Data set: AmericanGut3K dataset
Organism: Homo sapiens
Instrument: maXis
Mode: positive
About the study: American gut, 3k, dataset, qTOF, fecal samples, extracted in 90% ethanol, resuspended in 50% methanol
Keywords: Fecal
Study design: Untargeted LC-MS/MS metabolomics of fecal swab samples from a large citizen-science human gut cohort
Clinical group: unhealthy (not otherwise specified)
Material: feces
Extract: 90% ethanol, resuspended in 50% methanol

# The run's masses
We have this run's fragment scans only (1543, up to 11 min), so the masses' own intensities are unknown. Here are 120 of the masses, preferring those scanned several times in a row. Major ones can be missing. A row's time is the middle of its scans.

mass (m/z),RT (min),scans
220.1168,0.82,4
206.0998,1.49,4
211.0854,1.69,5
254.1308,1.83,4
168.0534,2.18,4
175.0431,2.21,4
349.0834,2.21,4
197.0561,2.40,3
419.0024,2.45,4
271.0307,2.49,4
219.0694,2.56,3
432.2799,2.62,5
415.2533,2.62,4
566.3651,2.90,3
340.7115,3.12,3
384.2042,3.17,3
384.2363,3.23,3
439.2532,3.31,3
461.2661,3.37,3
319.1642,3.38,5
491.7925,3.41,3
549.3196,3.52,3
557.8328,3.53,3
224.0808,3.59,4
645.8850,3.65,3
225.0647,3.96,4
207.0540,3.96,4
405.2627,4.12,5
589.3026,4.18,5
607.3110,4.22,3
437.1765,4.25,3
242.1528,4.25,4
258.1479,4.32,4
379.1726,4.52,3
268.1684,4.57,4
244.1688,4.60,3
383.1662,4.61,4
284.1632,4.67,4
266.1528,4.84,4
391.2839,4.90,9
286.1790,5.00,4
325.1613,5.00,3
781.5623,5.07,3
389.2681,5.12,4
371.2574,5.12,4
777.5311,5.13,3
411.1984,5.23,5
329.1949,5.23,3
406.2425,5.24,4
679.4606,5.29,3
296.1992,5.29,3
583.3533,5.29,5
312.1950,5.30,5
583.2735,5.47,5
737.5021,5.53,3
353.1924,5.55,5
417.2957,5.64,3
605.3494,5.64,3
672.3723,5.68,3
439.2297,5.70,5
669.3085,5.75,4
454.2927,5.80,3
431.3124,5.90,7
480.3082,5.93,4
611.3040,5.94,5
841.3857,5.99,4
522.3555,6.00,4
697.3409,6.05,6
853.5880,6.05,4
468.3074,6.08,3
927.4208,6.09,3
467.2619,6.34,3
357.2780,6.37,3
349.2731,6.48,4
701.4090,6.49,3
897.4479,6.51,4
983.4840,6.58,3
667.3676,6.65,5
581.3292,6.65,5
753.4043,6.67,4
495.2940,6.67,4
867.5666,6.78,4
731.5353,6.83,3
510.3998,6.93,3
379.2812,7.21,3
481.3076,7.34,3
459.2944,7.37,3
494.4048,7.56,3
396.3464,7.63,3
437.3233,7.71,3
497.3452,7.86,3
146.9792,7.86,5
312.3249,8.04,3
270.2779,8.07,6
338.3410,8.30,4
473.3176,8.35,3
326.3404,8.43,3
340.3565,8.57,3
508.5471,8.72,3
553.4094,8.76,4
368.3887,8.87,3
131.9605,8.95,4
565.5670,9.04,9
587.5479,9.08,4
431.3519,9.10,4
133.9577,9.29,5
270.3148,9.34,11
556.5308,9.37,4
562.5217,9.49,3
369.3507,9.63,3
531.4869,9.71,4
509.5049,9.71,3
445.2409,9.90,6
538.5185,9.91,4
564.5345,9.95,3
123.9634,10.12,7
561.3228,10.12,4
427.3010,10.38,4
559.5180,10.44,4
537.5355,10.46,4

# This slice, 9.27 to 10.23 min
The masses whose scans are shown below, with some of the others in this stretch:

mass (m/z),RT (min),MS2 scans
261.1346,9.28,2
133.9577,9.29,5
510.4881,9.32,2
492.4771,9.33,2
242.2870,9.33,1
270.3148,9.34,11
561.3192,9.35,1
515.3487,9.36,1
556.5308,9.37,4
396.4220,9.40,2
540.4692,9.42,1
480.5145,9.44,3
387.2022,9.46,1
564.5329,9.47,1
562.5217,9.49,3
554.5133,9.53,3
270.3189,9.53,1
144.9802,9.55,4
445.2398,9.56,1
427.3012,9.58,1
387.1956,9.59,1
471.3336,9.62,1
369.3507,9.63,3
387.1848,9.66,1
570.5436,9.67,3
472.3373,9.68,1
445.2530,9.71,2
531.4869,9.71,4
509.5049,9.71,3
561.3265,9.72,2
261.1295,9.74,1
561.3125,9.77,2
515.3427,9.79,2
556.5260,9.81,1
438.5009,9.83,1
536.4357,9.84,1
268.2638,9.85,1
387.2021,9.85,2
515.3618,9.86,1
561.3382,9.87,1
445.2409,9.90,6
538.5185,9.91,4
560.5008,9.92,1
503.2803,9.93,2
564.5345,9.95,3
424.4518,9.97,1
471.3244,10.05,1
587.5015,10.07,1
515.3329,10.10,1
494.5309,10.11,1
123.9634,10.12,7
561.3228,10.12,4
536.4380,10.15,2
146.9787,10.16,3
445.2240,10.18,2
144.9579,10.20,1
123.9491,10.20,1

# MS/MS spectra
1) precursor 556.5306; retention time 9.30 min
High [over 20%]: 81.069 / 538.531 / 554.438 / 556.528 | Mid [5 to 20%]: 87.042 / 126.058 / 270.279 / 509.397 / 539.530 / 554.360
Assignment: Ion formula probably C34H70NO4+. A better scan would help confirm this.

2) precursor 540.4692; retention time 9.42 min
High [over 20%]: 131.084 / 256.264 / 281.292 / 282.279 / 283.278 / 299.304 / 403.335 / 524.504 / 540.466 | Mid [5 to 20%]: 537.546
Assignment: Ion formula probably C34H63NNaO2+. This ion alone may not settle the call.

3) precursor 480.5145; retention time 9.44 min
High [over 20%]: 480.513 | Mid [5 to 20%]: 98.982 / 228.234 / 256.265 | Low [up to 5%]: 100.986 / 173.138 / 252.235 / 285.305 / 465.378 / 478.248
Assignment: Ion formula probably C32H66NO+. A better scan would help confirm this.

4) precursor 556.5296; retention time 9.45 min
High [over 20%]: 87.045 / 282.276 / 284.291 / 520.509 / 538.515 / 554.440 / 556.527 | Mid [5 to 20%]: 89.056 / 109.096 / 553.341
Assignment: Ion formula probably C34H70NO4+.

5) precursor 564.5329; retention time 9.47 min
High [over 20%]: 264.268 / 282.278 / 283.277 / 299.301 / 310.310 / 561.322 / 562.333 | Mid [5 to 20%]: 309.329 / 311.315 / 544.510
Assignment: Lipid: Cer 18:1;O2/18:1 (C36H69NO3, [M+H]+). Double-bond positions are not determined.
Annotated peaks: 264.268 C18H34N+ | 282.278 C18H36NO+ | 310.310 C20H40NO+

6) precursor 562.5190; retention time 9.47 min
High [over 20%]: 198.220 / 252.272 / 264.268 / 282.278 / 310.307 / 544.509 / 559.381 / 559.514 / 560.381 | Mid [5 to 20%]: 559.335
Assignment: The fragments point to ceramide: Cer 18:1;O2/18:2, C36H67NO3, [M+H]+.
Annotated peaks: 198.220 C13H28N+ | 264.268 C18H34N+ | 282.278 C18H36NO+ | 310.307 C20H40NO+ | 544.509 C36H66NO2+ (loss of H2O)

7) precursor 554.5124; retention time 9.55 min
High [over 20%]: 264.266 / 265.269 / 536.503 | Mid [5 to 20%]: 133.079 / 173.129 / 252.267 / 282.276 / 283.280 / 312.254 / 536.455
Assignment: Probably Cer 34:1;O3, C34H67NO4, as [M+H]+.
Annotated peaks: 252.267 C17H34N+ | 264.266 C18H34N+ | 282.276 C18H36NO+ | 536.503 C34H66NO3+ (loss of H2O)

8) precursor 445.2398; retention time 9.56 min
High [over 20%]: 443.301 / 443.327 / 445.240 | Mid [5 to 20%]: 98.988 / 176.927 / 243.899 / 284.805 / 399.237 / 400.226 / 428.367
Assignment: Ion formula probably C27H30FN4O+. A better scan would help confirm this.

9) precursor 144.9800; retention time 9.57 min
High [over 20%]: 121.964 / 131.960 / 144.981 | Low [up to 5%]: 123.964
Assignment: Ion formula probably C2H7ClO3P+. A better scan would help confirm this. Some main peaks are unassigned, so the spectrum may be mixed.

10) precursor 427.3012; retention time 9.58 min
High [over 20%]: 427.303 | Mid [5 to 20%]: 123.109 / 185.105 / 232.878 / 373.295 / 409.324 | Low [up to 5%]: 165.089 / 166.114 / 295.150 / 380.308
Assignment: Ion formula probably C22H44NaO6+. A better scan would help confirm this.

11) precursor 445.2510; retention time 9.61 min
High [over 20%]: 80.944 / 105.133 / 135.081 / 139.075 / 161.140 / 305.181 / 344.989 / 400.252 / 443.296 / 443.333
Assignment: By mass alone: 161.140 C6H17N4O+. No confident formula. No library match.

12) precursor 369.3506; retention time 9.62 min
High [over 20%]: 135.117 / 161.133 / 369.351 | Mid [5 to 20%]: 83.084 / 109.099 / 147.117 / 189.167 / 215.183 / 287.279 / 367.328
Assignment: The ion is C27H45+.

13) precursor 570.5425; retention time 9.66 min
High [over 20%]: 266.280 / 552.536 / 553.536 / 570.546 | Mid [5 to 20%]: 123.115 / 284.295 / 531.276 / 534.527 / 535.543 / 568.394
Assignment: A weak lead: Cer 35:0;O3, C35H71NO4, [M+H]+.

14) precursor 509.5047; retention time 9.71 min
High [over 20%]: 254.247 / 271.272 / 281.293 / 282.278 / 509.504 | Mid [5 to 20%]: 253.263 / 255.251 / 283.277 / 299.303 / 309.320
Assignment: Likely formula C32H64N2O2 ([M+H]+, ion C32H65N2O2+). Class: Fatty Acyls.
Annotated peaks: 253.263 C16H33N2+ | 254.247 C16H32NO+ | 271.272 C16H35N2O+ | 281.293 C18H37N2+ | 282.278 C18H36NO+ | 299.303 C18H39N2O+ | 509.504 precursor
Candidates for C32H64N2O2 [M+H]+, with the chance of each: N-[2-(tetradecanoylamino)ethyl]hexadecanamide, CCCCCCCCCCCCCCCC(=O)NCCNC(=O)CCCCCCCCCCCCC 50% | not listed 50%

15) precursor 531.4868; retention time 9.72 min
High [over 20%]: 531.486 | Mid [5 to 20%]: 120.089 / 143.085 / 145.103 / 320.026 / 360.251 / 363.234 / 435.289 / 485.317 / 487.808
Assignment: Comes out with scan 14, and the two masses fit one molecule, C32H64N2O2, as [M+H]+ there and [M+Na]+ here. So this ion is probably C32H64N2NaO2+.

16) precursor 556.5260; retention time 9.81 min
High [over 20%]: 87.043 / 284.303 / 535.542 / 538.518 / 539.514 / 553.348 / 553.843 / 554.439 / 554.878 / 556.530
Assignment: The ion is C34H70NO4+. A better scan would help confirm this. Some main peaks are unassigned, so the spectrum may be mixed.

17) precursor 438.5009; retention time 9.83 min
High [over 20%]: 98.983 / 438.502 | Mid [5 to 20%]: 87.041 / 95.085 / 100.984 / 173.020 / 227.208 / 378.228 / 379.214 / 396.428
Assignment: Likely inorganic or metal-containing ion. A better scan would help confirm this.

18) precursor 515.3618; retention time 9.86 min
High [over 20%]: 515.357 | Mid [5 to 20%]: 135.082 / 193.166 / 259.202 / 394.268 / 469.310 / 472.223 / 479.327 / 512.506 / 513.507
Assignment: Ion formula probably C28H51O8+. A better scan would help confirm this.

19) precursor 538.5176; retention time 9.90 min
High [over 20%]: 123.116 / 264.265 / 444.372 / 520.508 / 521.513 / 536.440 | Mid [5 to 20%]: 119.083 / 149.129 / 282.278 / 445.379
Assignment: Cer 18:1;O2/16:0, C34H67NO3, [M+H]+; ceramide by its class-specific fragments. Double-bond positions are not determined.
Annotated peaks: 123.116 C9H15+ | 264.265 C18H34N+ | 282.278 C18H36NO+ | 520.508 C34H66NO2+ (loss of H2O)

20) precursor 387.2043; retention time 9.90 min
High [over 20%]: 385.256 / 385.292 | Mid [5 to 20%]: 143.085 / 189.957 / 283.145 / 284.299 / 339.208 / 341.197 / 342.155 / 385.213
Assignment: Precursor loses CH2O2 to 341.197. By mass alone: 143.085 C11H11+. No confident formula. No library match.

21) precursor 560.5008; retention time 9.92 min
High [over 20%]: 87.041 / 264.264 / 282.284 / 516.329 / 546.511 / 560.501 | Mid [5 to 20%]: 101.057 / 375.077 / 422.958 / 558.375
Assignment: Comes out with scan 19, and together they fit one molecule, C34H67NO3, as [M+H]+ there and [M+Na]+ here. Without that clue: The ion is C36H66NO3+. A better scan would help confirm this.

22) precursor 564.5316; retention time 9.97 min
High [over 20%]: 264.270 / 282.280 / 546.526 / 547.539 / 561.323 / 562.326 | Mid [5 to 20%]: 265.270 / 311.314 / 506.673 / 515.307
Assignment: [M+H]+ of Cer 18:1;O2/18:1, C36H69NO3 (rule-based lipid annotation).
Annotated peaks: 282.280 C18H36NO+

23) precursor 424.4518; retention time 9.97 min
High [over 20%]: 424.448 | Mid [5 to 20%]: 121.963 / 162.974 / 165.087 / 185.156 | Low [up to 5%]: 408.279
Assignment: The ion is C28H58NO+. A better scan would help confirm this.

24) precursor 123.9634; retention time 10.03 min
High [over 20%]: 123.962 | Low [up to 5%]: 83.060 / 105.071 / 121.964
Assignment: Likely inorganic or metal-containing ion. A better scan would help confirm this.

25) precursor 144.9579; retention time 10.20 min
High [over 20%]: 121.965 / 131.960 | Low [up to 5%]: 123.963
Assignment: Likely inorganic or metal-containing ion.

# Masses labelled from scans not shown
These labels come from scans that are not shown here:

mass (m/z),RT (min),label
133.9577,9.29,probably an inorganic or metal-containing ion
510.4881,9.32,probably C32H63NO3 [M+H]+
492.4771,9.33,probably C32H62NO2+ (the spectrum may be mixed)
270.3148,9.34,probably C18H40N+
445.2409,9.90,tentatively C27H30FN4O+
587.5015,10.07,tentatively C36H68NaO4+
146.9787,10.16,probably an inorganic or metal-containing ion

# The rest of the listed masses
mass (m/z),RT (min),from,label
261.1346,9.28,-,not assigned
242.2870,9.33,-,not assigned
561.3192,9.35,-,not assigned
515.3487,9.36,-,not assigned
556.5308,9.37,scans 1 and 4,tentatively C34H70NO4+
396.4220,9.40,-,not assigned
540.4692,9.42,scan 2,tentatively C34H63NNaO2+
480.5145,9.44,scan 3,tentatively C32H66NO+
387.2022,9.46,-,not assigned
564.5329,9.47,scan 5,"Cer 18:1;O2/18:1, C36H69NO3 [M+H]+"
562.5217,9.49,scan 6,"Cer 18:1;O2/18:2, C36H67NO3 [M+H]+"
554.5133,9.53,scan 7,"likely Cer 34:1;O3, C34H67NO4 [M+H]+"
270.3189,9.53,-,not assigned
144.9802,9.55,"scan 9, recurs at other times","tentatively C2H7ClO3P+ (the spectrum may be mixed) (perhaps background, or a peak's tail)"
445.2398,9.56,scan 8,tentatively C27H30FN4O+
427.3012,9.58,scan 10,tentatively C22H44NaO6+
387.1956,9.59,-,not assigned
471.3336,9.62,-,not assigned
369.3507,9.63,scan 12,probably C27H45+
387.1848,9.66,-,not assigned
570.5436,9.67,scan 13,"tentatively Cer 35:0;O3, C35H71NO4 [M+H]+"
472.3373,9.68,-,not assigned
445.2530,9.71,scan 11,not assigned
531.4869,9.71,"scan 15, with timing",probably [M+Na]+ of the molecule that gives 509.5049 (C32H64N2O2)
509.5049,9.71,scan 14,probably C32H64N2O2 [M+H]+
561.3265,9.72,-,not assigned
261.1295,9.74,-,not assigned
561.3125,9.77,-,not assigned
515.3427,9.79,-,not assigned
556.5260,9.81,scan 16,probably C34H70NO4+ (the spectrum may be mixed)
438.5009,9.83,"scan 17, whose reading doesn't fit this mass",not assigned
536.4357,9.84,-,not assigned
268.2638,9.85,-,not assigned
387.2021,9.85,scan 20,not assigned
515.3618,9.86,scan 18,tentatively C28H51O8+
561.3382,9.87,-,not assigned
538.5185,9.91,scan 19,"Cer 18:1;O2/16:0, C34H67NO3 [M+H]+"
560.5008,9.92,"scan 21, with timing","probably C36H66NO3+, though it may just be [M+Na]+ of the molecule that gives 538.5185 (Cer 18:1;O2/16:0)"
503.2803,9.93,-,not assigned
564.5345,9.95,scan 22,"Cer 18:1;O2/18:1, C36H69NO3 [M+H]+"
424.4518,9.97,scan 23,probably C28H58NO+
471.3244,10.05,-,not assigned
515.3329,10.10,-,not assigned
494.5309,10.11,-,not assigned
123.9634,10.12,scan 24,probably an inorganic or metal-containing ion
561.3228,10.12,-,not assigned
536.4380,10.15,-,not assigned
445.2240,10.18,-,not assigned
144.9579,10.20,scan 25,probably an inorganic or metal-containing ion
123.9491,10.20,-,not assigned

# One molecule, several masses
- At 9.71 min, 2 masses probably come from one molecule, C32H64N2O2: 509.5049 [M+H]+ and 531.4869 [M+Na]+.